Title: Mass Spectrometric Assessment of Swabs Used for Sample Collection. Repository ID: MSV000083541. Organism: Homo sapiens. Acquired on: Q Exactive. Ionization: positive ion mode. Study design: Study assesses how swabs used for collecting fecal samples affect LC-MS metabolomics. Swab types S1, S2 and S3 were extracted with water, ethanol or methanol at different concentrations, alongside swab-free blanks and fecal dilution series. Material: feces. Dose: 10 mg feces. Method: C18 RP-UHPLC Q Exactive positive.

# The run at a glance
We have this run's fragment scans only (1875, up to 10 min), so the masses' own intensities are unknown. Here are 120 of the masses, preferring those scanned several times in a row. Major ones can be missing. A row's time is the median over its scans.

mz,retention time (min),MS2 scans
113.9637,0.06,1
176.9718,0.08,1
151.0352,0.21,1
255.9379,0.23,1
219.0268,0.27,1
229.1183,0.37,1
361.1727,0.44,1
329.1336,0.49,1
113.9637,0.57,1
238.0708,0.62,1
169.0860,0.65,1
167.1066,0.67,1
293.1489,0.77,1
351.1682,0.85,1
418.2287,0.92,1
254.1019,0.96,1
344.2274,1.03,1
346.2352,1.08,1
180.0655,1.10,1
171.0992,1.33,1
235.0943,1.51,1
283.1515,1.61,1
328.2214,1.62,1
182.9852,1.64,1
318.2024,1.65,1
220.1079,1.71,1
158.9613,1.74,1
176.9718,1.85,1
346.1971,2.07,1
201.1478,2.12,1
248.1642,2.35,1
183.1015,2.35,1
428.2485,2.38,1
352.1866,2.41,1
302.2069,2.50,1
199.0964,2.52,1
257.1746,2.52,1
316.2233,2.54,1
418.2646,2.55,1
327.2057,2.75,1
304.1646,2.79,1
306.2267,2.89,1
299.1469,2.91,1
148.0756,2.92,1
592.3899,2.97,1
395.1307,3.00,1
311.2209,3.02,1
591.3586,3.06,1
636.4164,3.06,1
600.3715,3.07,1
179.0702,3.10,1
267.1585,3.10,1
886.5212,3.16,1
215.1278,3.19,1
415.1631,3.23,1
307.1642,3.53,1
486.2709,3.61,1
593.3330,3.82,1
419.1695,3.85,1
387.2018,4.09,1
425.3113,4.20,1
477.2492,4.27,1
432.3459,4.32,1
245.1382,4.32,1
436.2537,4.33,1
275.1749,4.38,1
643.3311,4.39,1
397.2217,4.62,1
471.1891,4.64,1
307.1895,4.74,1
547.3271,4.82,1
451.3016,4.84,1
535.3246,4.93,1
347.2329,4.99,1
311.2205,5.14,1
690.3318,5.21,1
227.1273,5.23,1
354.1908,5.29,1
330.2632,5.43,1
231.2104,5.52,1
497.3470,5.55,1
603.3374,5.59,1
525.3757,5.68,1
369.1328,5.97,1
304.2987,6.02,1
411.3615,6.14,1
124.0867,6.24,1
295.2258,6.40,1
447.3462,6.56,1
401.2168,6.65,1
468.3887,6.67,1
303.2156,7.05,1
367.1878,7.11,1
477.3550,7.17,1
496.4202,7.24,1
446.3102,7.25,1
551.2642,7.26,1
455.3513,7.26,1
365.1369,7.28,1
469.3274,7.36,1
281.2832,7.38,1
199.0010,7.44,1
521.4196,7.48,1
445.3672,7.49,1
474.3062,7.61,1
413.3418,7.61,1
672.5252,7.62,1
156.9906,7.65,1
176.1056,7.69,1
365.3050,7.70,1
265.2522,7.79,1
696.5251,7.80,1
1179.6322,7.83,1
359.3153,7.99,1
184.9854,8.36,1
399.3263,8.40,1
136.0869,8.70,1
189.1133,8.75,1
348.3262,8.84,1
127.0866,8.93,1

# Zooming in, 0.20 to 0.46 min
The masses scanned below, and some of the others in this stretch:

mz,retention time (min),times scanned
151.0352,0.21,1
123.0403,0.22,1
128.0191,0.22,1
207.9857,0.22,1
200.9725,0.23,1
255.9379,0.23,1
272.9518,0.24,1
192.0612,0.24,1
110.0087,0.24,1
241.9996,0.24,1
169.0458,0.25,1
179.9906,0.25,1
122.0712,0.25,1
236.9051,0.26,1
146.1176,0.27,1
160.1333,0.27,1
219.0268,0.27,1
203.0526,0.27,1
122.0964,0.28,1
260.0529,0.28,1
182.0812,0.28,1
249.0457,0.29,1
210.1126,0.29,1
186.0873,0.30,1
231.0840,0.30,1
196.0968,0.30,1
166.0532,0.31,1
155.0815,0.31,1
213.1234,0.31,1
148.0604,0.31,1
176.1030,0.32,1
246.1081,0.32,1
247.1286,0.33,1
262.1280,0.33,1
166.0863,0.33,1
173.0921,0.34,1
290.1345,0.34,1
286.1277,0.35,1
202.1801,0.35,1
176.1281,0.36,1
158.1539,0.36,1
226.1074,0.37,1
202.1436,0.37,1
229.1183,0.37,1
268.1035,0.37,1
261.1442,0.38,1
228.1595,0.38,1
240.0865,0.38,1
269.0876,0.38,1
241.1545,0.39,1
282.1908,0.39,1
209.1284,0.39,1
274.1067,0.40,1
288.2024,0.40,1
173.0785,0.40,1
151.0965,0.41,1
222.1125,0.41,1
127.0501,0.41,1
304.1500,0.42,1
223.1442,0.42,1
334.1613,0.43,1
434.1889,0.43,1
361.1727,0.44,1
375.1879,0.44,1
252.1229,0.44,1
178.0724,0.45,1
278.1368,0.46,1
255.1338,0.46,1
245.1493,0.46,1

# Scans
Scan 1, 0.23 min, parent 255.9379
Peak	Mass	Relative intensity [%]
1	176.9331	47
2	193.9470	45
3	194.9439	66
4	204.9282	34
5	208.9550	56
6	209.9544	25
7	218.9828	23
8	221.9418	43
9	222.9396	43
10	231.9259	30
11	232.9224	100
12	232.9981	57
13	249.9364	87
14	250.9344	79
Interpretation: Reads as inorganic or metal-containing ion. Confidence 0.80.

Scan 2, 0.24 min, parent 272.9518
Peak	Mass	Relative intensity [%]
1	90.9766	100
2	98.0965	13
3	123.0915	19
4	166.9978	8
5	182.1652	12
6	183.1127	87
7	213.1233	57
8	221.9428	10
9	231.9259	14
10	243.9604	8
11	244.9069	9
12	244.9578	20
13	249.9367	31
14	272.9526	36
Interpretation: Losses from the precursor: CO to 244.9578.

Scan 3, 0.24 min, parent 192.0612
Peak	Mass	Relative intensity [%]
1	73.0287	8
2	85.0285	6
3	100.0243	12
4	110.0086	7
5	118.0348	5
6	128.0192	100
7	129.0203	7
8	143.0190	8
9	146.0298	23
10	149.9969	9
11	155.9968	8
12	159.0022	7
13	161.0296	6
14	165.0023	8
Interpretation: By mass alone: 85.0285 C4H5O2+.

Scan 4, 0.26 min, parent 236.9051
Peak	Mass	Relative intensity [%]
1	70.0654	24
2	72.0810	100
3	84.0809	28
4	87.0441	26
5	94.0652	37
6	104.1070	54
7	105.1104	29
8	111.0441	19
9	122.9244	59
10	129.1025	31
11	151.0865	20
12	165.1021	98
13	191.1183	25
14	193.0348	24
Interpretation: No annotation.

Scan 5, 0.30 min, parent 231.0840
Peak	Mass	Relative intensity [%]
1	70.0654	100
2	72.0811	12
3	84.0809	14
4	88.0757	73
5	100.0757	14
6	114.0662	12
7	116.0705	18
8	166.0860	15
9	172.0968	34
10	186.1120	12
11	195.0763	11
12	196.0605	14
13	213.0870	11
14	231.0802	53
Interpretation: By mass alone: 88.0757 C4H10NO+, 84.0809 C5H10N+, 72.0811 C4H10N+, 70.0654 C4H8N+. Often a marker: 70.0654 (proline immonium); isomers are possible.

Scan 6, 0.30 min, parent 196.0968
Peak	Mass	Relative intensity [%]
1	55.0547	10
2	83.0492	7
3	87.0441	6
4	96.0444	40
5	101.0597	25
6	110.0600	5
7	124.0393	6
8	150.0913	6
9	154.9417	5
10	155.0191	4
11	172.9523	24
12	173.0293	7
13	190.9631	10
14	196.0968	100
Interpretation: Composition C10H14NO3+; not identified further. Confidence 0.95.
Peaks: 55.0547 C4H7+; 83.0492 C5H7O+; 87.0441 C4H7O2+; 96.0444 C5H6NO+; 101.0597 C5H9O2+ (loss of C5H5NO); 110.0600 C6H8NO+ (loss of C4H6O2); 124.0393 C6H6NO2+ (loss of C4H8O); 150.0913 C9H12NO+ (loss of CH2O2); 196.0968 C10H14NO3+ (precursor)

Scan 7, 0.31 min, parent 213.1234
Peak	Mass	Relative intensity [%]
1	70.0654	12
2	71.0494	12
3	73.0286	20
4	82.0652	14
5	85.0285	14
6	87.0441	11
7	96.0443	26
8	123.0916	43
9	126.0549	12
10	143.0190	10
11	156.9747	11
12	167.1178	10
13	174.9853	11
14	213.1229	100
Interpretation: Likely formula C10H16N2O3 ([M+H]+, ion C10H17N2O3+). Confidence 0.78.
Candidates for C10H16N2O3 [M+H]+, with the chance of each: Pro-Pro, O=C(O)C1CCCN1C(=O)C1CCCN1 12%; something else 88%
Peaks: 70.0654 C4H8N+; 71.0494 C4H7O+; 73.0286 C3H5O2+; 82.0652 C5H8N+; 85.0285 C4H5O2+; 87.0441 C4H7O2+; 96.0443 C5H6NO+; 123.0916 C7H11N2+ (loss of C3H6O3); 126.0549 C6H8NO2+ (loss of C4H9NO); 167.1178 C9H15N2O+ (loss of CH2O2); 213.1229 C10H17N2O3+ (precursor)

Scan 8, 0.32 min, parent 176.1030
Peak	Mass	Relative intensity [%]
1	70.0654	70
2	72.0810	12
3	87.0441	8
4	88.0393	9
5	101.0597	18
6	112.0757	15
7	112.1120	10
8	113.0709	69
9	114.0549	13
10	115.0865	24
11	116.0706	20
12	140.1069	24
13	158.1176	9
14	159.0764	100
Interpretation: Formula C6H13N3O3, ion [M+H]+. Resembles Citrulline (NC(=O)NCCCC(N)C(=O)O) but not peak for peak; possibly an isomer. Compound class: Organic acids and derivatives / Carboxylic acids and derivatives.
Peaks: 70.0654 C4H8N+; 113.0709 C5H9N2O+ (loss of CH5NO2); 114.0549 C5H8NO2+ (loss of CH6N2O); 115.0865 C5H11N2O+ (loss of CH3NO2); 116.0706 C5H10NO2+ (loss of CH4N2O); 159.0764 C6H11N2O3+ (loss of NH3)

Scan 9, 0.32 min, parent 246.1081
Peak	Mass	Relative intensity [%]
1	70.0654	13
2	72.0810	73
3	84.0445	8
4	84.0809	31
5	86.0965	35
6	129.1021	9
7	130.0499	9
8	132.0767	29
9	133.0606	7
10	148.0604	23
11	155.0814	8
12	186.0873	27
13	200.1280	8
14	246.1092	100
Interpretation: Composition C9H16N3O5+; not identified further. Confidence 0.96.
Peaks: 70.0654 C4H8N+; 72.0810 C4H10N+; 84.0445 C4H6NO+; 84.0809 C5H10N+; 86.0965 C5H12N+; 129.1021 C6H13N2O+; 130.0499 C5H8NO3+; 132.0767 C4H10N3O2+; 133.0606 C4H9N2O3+; 148.0604 C5H10NO4+ (loss of C4H6N2O); 155.0814 C7H11N2O2+ (loss of C2H5NO3); 186.0873 C7H12N3O3+ (loss of C2H4O2); 246.1092 C9H16N3O5+ (precursor)

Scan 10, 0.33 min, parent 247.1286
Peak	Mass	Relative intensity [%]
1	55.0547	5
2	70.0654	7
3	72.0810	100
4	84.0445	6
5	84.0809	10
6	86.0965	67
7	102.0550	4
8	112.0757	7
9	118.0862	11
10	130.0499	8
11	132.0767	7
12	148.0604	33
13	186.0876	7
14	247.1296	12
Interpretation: Likely Val-Glu, CC(C)C(N)C(=O)NC(CCC(=O)O)C(=O)O or a close isomer (C10H18N2O5, [M+H]+). Confidence 0.71. Class: Carboxylic acids and derivatives.
Peaks: 55.0547 C4H7+; 70.0654 C4H8N+; 72.0810 C4H10N+; 84.0445 C4H6NO+; 84.0809 C5H10N+; 86.0965 C5H12N+; 112.0757 C6H10NO+; 118.0862 C5H12NO2+; 130.0499 C5H8NO3+; 148.0604 C5H10NO4+ (loss of C5H9NO); 247.1296 C10H19N2O5+ (precursor)

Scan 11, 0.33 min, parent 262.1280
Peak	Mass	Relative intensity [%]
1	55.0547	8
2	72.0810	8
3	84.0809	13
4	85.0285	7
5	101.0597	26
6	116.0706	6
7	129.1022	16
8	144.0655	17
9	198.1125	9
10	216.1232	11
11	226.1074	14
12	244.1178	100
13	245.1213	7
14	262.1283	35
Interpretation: Composition C11H20NO6+; not identified further. Confidence 1.00.
Peaks: 55.0547 C4H7+; 72.0810 C4H10N+; 84.0809 C5H10N+; 85.0285 C4H5O2+; 101.0597 C5H9O2+; 116.0706 C5H10NO2+; 144.0655 C6H10NO3+; 198.1125 C10H16NO3+ (loss of CH2O2 + H2O); 216.1232 C10H18NO4+ (loss of CH2O2); 226.1074 C11H16NO4+ (loss of 2 H2O); 244.1178 C11H18NO5+ (loss of H2O); 262.1283 C11H20NO6+ (precursor)

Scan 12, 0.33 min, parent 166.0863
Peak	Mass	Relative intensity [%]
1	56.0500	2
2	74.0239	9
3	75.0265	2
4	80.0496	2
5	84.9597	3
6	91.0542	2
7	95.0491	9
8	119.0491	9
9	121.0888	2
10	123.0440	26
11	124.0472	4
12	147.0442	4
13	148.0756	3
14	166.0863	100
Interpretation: Likely formula C9H11NO2 ([M+H]+, ion C9H12NO2+). Confidence 0.79.
Peaks: 56.0500 C3H6N+; 74.0239 C2H4NO2+ (loss of C7H8); 80.0496 C5H6N+ (loss of C4H6O2); 91.0542 C7H7+ (loss of C2H5NO2); 95.0491 C6H7O+ (loss of C3H5NO); 119.0491 C8H7O+ (loss of CH5NO); 123.0440 C7H7O2+ (loss of C2H5N); 148.0756 C9H10NO+ (loss of H2O); 166.0863 C9H12NO2+ (precursor)

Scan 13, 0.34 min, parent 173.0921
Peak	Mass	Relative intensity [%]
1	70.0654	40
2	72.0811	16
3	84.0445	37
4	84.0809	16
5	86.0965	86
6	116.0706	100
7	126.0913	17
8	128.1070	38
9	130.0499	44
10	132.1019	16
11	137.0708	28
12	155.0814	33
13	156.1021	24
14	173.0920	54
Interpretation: Likely Glycyl-L-proline, NCC(=O)N1CCCC1C(=O)O or a close isomer (C7H12N2O3, [M+H]+). Confidence 0.78.
Peaks: 70.0654 C4H8N+; 72.0811 C4H10N+; 84.0445 C4H6NO+ (loss of C3H7NO2); 84.0809 C5H10N+ (loss of C2H3NO3); 86.0965 C5H12N+ (loss of C2HNO3); 116.0706 C5H10NO2+ (loss of C2H3NO); 130.0499 C5H8NO3+ (loss of C2H5N); 137.0708 C7H9N2O+ (loss of 2 H2O); 155.0814 C7H11N2O2+ (loss of H2O); 173.0920 C7H13N2O3+ (precursor)

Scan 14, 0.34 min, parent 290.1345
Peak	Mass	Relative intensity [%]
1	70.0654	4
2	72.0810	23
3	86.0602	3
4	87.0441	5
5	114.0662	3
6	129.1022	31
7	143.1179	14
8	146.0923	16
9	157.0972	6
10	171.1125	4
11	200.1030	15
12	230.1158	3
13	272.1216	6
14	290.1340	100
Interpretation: Composition C11H20N3O6+; not identified further. Confidence 0.93.
Peaks: 70.0654 C4H8N+; 72.0810 C4H10N+; 86.0602 C4H8NO+; 87.0441 C4H7O2+; 114.0662 C4H8N3O+; 129.1022 C6H13N2O+; 143.1179 C7H15N2O+; 146.0923 C5H12N3O2+; 157.0972 C7H13N2O2+; 171.1125 C8H15N2O2+; 200.1030 C8H14N3O3+ (loss of C3H6O3); 290.1340 C11H20N3O6+ (precursor)

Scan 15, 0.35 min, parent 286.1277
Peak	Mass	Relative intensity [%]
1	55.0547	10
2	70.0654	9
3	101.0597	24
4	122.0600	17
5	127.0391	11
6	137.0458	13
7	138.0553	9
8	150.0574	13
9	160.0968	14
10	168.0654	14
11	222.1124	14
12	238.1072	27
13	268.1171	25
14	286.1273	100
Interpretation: Best ion formula, uncertain: C13H20NO6+. This scan alone may not settle the call. Confidence 0.78.
Peaks: 55.0547 C4H7+; 70.0654 C4H8N+; 101.0597 C5H9O2+; 122.0600 C7H8NO+; 127.0391 C6H7O3+; 138.0553 C7H8NO2+; 160.0968 C7H14NO3+; 168.0654 C8H10NO3+; 222.1124 C12H16NO3+ (loss of CH2O2 + H2O); 238.1072 C12H16NO4+ (loss of CH4O2); 268.1171 C13H18NO5+ (loss of H2O); 286.1273 C13H20NO6+ (precursor)

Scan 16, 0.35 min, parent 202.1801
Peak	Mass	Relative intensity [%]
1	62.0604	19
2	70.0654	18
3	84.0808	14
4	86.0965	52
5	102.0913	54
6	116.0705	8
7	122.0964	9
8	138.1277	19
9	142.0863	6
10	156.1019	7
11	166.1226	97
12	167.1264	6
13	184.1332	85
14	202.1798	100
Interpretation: Composition C11H24NO2+; not identified further.

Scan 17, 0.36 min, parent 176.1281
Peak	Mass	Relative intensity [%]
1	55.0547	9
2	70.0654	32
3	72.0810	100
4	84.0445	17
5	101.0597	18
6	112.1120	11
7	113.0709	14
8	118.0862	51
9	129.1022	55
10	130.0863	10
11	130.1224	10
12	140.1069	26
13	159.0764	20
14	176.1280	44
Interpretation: Likely formula C8H17NO3 ([M+H]+, ion C8H18NO3+). Confidence 0.97.
Candidates for C8H17NO3 [M+H]+, with the chance of each: 5-(2-hydroxypropylamino)pentanoic acid, CC(O)CNCCCCC(=O)O 33%; 5-(1-hydroxypropan-2-ylamino)pentanoic acid, CC(CO)NCCCCC(=O)O 6%; something else 61%
Peaks: 55.0547 C4H7+; 70.0654 C4H8N+; 72.0810 C4H10N+; 84.0445 C4H6NO+; 101.0597 C5H9O2+ (loss of C3H9NO); 112.1120 C7H14N+ (loss of CH2O2 + H2O); 118.0862 C5H12NO2+ (loss of C3H6O); 130.0863 C6H12NO2+ (loss of C2H6O); 130.1224 C7H16NO+ (loss of CH2O2); 140.1069 C8H14NO+ (loss of 2 H2O); 176.1280 C8H18NO3+ (precursor)

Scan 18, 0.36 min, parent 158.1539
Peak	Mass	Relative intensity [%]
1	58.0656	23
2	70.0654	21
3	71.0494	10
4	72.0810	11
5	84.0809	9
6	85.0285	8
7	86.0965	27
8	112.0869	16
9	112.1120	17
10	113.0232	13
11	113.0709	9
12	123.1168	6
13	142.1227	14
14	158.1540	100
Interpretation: Likely formula C9H19NO ([M+H]+, ion C9H20NO+). Confidence 0.78.
Peaks: 58.0656 C3H8N+; 70.0654 C4H8N+ (loss of C5H12O); 71.0494 C4H7O+ (loss of C5H13N); 72.0810 C4H10N+ (loss of C5H10O); 84.0809 C5H10N+ (loss of C4H10O); 86.0965 C5H12N+ (loss of C4H8O); 112.1120 C7H14N+ (loss of C2H6O); 123.1168 C9H15+ (loss of H2O + NH3); 142.1227 C8H16NO+ (loss of CH4); 158.1540 C9H20NO+ (precursor)

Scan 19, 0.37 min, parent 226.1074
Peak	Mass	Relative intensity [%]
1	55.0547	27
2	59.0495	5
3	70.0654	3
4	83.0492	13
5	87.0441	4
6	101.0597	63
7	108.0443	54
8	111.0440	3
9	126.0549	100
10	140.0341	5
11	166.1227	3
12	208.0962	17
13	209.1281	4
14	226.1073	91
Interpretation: Likely formula C11H15NO4 ([M+H]+, ion C11H16NO4+). Confidence 0.86.
Peaks: 55.0547 C4H7+; 59.0495 C3H7O+; 83.0492 C5H7O+; 101.0597 C5H9O2+; 108.0443 C6H6NO+; 126.0549 C6H8NO2+; 140.0341 C6H6NO3+ (loss of C5H10O); 208.0962 C11H14NO3+ (loss of H2O); 226.1073 C11H16NO4+ (precursor)

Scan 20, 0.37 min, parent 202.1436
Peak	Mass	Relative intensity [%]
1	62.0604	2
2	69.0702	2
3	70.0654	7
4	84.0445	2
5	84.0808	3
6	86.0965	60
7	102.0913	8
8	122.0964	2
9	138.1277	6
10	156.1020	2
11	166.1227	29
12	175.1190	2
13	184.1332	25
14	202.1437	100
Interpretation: Likely formula C10H19NO3 ([M+H]+, ion C10H20NO3+). Confidence 0.89.
Peaks: 69.0702 C5H9+; 70.0654 C4H8N+; 84.0808 C5H10N+; 86.0965 C5H12N+; 102.0913 C5H12NO+; 138.1277 C9H16N+ (loss of CH2O2 + H2O); 166.1227 C10H16NO+ (loss of 2 H2O); 184.1332 C10H18NO2+ (loss of H2O); 202.1437 C10H20NO3+ (precursor)

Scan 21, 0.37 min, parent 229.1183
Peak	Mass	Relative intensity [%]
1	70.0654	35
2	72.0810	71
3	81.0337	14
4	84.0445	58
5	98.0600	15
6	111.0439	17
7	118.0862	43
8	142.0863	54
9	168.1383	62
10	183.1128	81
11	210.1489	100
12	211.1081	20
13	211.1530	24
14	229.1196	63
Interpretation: Comes out with scan 10, and the two masses fit one molecule, C10H18N2O5, as [M+H]+ there and [M+H-H2O]+ here. That would make the ion C10H17N2O4+.
Peaks: 70.0654 C4H8N+; 72.0810 C4H10N+; 81.0337 C5H5O+; 84.0445 C4H6NO+; 98.0600 C5H8NO+; 111.0439 C6H7O2+; 118.0862 C5H12NO2+; 142.0863 C7H12NO2+ (loss of C3H5NO2); 183.1128 C9H15N2O2+ (loss of CH2O2); 211.1081 C10H15N2O3+ (loss of H2O); 229.1196 C10H17N2O4+ (precursor)

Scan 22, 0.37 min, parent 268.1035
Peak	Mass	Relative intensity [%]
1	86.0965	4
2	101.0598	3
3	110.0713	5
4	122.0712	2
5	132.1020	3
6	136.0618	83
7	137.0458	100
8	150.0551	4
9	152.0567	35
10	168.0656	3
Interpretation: Likely Adenosine, Nc1ncnc2c1ncn2C1OC(CO)C(O)C1O (C10H13N5O4, [M+H]+). Confidence 0.79. Class: Purine nucleosides.
Candidates for C10H13N5O4 [M+H]+, with the chance of each: Adenosine, Nc1ncnc2c1ncn2C1OC(CO)C(O)C1O 79%; something else 21%
Peaks: 110.0713 C5H8N3+; 136.0618 C5H6N5+ protonated adenine; 137.0458 C5H5N4O+; 150.0551 C8H8NO2+; 152.0567 C5H6N5O+

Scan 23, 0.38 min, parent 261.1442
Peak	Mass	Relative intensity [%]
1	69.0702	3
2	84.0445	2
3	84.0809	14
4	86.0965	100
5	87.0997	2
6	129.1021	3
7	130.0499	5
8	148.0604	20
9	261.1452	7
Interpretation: Level 2: Leu-Glu | C11H20N2O5 | [M+H]+ | O=C(NC(CCC(=O)O)C(=O)O)C(N)CC(C)C Stereochemistry is not determined. (Organic acids and derivatives > Carboxylic acids and derivatives).
Peaks: 69.0702 C5H9+; 84.0445 C4H6NO+; 84.0809 C5H10N+; 86.0965 C5H12N+; 129.1021 C6H13N2O+; 130.0499 C5H8NO3+; 148.0604 C5H10NO4+; 261.1452 C11H21N2O5+ (precursor)

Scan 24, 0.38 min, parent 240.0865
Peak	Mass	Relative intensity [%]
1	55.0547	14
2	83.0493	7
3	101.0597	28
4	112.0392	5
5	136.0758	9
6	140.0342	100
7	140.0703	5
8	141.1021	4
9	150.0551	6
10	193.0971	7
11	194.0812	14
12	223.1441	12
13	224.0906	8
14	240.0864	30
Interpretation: Likely formula C11H13NO5 ([M+H]+, ion C11H14NO5+). Confidence 0.95. Class: Pyridines and derivatives.
Peaks: 55.0547 C4H7+; 83.0493 C5H7O+; 101.0597 C5H9O2+; 112.0392 C5H6NO2+; 136.0758 C8H10NO+; 140.0342 C6H6NO3+; 140.0703 C7H10NO2+; 150.0551 C8H8NO2+ (loss of C3H6O3); 194.0812 C10H12NO3+ (loss of CH2O2); 240.0864 C11H14NO5+ (precursor)

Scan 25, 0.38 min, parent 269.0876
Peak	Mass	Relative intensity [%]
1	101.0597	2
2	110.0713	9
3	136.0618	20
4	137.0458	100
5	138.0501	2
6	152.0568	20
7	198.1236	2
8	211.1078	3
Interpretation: Likely Inosine, O=c1nc[nH]c2c1ncn2C1OC(CO)C(O)C1O (C10H12N4O5, [M+H]+). Confidence 0.88. Class: Purine nucleosides.
Candidates for C10H12N4O5 [M+H]+, with the chance of each: Inosine, O=c1nc[nH]c2c1ncn2C1OC(CO)C(O)C1O 88%; something else 12%
Peaks: 110.0713 C5H8N3+; 137.0458 C5H5N4O+ (piece *n1cnc2c(=O)nc[nH]c21)

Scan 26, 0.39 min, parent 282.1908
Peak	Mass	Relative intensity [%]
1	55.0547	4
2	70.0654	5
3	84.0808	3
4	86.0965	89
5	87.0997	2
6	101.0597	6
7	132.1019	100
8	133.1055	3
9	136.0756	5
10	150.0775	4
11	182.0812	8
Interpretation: Likely formula C12H27NO6 ([M+H]+, ion C12H28NO6+). Confidence 0.82.
Candidates for C12H27NO6 [M+H]+, with the chance of each: OCCOCCOCCOCCN(CCO)CCO 18%; OCCOCCNCCOCCOCCOCCO 7%; something else 75%
Peaks: 70.0654 C4H8N+; 86.0965 C5H12N+; 101.0597 C5H9O2+; 132.1019 C6H14NO2+; 136.0756 C8H10NO+

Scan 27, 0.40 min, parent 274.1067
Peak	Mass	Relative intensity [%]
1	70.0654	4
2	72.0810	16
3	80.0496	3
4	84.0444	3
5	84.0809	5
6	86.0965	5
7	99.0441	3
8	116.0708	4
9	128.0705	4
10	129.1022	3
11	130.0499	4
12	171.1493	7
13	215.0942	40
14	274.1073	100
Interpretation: Best ion formula, uncertain: C15H16NO4+. This scan alone may not settle the call. Confidence 0.62.
Peaks: 70.0654 C4H8N+; 72.0810 C4H10N+; 80.0496 C5H6N+; 84.0444 C4H6NO+; 84.0809 C5H10N+; 99.0441 C5H7O2+; 116.0708 C5H10NO2+; 128.0705 C6H10NO2+; 130.0499 C5H8NO3+; 215.0942 C13H13NO2+•; 274.1073 C15H16NO4+ (precursor)

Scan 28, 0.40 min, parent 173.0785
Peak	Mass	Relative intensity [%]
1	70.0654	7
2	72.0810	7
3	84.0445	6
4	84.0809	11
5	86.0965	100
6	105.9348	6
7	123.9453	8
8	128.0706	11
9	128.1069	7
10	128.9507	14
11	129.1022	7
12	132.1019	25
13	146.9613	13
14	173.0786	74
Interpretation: By mass alone: 70.0654 C4H8N+.

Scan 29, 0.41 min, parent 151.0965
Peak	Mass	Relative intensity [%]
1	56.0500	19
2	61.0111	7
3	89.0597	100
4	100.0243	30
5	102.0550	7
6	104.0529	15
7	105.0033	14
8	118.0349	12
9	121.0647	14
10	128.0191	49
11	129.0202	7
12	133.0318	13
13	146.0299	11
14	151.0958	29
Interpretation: Likely Triethylene glycol, OCCOCCOCCO (C6H14O4, [M+H]+).

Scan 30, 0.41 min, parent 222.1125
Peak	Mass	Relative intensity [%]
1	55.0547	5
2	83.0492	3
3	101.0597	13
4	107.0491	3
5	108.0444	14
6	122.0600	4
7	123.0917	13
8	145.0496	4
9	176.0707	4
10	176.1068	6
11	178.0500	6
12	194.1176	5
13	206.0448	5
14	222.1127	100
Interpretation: Likely formula C12H15NO3 ([M+H]+, ion C12H16NO3+). Confidence 0.84.
Candidates for C12H15NO3 [M+H]+, with the chance of each: 2-[(2-hydroxyphenyl)methylideneamino]-3-methylbutanoic acid, CC(C)C(N=Cc1ccccc1O)C(=O)O 7%; CCCC(NC=C1C=CC=CC1=O)C(=O)O 4%; CCC(C)C1C(=O)OCc2ccc(C=O)n21 3%; something else 86%
Peaks: 55.0547 C4H7+; 83.0492 C5H7O+; 101.0597 C5H9O2+; 107.0491 C7H7O+; 108.0444 C6H6NO+; 122.0600 C7H8NO+; 176.0707 C10H10NO2+ (loss of C2H6O); 176.1068 C11H14NO+ (loss of CH2O2); 178.0500 C9H8NO3+ (loss of C3H8); 194.1176 C11H16NO2+ (loss of CO); 222.1127 C12H16NO3+ (precursor)

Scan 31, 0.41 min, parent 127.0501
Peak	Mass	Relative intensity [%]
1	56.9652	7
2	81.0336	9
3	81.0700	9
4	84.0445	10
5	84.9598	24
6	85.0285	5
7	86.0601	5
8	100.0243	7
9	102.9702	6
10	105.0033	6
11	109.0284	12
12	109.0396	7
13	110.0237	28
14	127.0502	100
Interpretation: [M+H]+ of C5H6N2O2; best candidate, uncertain: Thymine, Cc1cnc(O)nc1O.

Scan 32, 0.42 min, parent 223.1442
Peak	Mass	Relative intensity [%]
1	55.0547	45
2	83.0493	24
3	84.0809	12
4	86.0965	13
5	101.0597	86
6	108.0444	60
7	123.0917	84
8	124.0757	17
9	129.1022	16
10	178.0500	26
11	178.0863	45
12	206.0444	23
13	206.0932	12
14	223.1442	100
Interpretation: Composition C12H19N2O2+; not identified further. Confidence 0.96.
Peaks: 55.0547 C4H7+; 83.0493 C5H7O+; 84.0809 C5H10N+; 86.0965 C5H12N+; 101.0597 C5H9O2+; 108.0444 C6H6NO+; 123.0917 C7H11N2+; 124.0757 C7H10NO+ (loss of C5H9NO); 129.1022 C6H13N2O+ (loss of C6H6O); 178.0863 C10H12NO2+ (loss of C2H7N); 223.1442 C12H19N2O2+ (precursor)

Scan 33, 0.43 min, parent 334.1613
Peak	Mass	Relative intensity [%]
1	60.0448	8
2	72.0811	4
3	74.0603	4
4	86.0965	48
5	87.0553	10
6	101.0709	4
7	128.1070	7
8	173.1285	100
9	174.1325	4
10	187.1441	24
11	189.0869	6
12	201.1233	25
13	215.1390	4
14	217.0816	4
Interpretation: Likely formula C13H23N3O7 ([M+H]+, ion C13H24N3O7+). Confidence 0.99. Class: Polypeptides.
Candidates for C13H23N3O7 [M+H]+, with the chance of each: Ser-Leu-Asp, CC(C)CC(NC(=O)C(N)CO)C(=O)NC(CC(=O)O)C(=O)O 11%; Ser-Ile-Asp, CCC(C)C(NC(=O)C(N)CO)C(=O)NC(CC(=O)O)C(=O)O 3%; something else 86%
Peaks: 60.0448 C2H6NO+; 72.0811 C4H10N+; 86.0965 C5H12N+; 87.0553 C3H7N2O+; 101.0709 C4H9N2O+; 128.1070 C7H14NO+; 173.1285 C8H17N2O2+; 187.1441 C9H19N2O2+; 189.0869 C7H13N2O4+; 201.1233 C9H17N2O3+; 215.1390 C10H19N2O3+

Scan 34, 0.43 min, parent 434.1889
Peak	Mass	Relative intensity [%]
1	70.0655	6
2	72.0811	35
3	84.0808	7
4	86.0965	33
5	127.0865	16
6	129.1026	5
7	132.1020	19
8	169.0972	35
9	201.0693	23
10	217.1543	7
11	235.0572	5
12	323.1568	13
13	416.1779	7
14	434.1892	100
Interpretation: Likely formula C17H31N5O4S2 ([M+H]+, ion C17H32N5O4S2+). Confidence 0.83.
Peaks: 70.0655 C4H8N+; 72.0811 C4H10N+; 84.0808 C5H10N+; 86.0965 C5H12N+; 127.0865 C6H11N2O+; 129.1026 C6H13N2O+; 132.1020 C6H14NO2+; 169.0972 C8H13N2O2+; 217.1543 C10H21N2O3+; 323.1568 C12H27N4O2S2+; 416.1779 C17H30N5O3S2+ (loss of H2O); 434.1892 C17H32N5O4S2+ (precursor)

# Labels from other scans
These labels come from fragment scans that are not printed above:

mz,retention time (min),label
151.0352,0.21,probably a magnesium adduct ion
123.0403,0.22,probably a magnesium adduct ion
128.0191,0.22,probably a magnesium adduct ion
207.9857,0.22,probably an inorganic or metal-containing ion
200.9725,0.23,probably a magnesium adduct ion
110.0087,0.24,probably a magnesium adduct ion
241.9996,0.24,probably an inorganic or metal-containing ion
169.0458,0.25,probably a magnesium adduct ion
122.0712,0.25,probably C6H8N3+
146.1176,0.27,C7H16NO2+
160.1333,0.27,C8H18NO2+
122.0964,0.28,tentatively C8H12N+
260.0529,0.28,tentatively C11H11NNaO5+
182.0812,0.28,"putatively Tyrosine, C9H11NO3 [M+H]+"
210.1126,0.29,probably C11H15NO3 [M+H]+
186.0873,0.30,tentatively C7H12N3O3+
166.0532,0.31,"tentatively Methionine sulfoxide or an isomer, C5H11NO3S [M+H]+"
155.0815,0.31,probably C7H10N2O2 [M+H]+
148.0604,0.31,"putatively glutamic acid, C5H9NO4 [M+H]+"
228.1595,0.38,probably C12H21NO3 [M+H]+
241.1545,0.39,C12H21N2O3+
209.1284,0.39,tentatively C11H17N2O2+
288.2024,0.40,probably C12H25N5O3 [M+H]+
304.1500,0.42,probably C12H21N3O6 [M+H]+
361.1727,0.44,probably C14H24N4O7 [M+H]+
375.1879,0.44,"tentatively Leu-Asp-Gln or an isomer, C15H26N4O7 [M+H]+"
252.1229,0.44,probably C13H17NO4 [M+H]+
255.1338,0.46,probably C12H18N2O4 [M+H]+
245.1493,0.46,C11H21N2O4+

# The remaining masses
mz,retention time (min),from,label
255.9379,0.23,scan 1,probably an inorganic or metal-containing ion
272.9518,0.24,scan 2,no label
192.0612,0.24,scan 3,no label
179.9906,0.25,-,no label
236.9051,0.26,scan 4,no label
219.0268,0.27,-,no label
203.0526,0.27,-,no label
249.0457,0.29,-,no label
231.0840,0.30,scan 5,no label
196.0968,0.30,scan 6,C10H14NO3+
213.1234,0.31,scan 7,probably C10H16N2O3 [M+H]+
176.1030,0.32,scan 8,"tentatively Citrulline or an isomer, C6H13N3O3 [M+H]+"
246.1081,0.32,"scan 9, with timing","C9H16N3O5+, though it may just be [M+2Na-H]+ of the molecule that gives 202.1436 (C10H19NO3)"
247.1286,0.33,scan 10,"likely Val-Glu or an isomer, C10H18N2O5 [M+H]+"
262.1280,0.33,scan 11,C11H20NO6+
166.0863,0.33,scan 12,probably C9H11NO2 [M+H]+
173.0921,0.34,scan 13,"likely Glycyl-L-proline or an isomer, C7H12N2O3 [M+H]+"
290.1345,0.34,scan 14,C11H20N3O6+
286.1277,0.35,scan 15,tentatively C13H20NO6+
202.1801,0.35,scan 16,probably C11H24NO2+
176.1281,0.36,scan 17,probably C8H17NO3 [M+H]+
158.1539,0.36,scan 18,probably C9H19NO [M+H]+
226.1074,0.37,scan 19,probably C11H15NO4 [M+H]+
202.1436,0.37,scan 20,probably C10H19NO3 [M+H]+
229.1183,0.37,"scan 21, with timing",probably [M+H-H2O]+ of the molecule that gives 247.1286 (likely Val-Glu or an isomer)
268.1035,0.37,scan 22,"likely Adenosine, C10H13N5O4 [M+H]+"
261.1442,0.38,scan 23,"putatively Leu-Glu or an isomer, C11H20N2O5 [M+H]+"
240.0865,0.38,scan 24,probably C11H13NO5 [M+H]+
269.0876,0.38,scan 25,"likely Inosine, C10H12N4O5 [M+H]+"
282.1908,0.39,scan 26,probably C12H27NO6 [M+H]+
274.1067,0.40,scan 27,tentatively C15H16NO4+
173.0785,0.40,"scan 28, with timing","probably [M+Na]+ of the molecule that gives 151.0965 (likely Triethylene glycol), usually a lab contaminant"
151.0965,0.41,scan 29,"likely Triethylene glycol, C6H14O4 [M+H]+, usually a lab contaminant"
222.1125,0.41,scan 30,probably C12H15NO3 [M+H]+
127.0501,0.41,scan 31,"tentatively Thymine, C5H6N2O2 [M+H]+"
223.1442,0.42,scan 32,C12H19N2O2+
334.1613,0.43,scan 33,probably C13H23N3O7 [M+H]+
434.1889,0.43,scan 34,probably C17H31N5O4S2 [M+H]+
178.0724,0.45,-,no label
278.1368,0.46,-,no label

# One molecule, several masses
- At 0.33 min, 2 masses probably come from one molecule, likely Val-Glu or an isomer (C10H18N2O5): 247.1286 [M+H]+ and 229.1183 [M+H-H2O]+.
- At 0.41 min, 2 masses probably come from one molecule, likely Triethylene glycol (C6H14O4), usually a lab contaminant: 151.0965 [M+H]+ and 173.0785 [M+Na]+.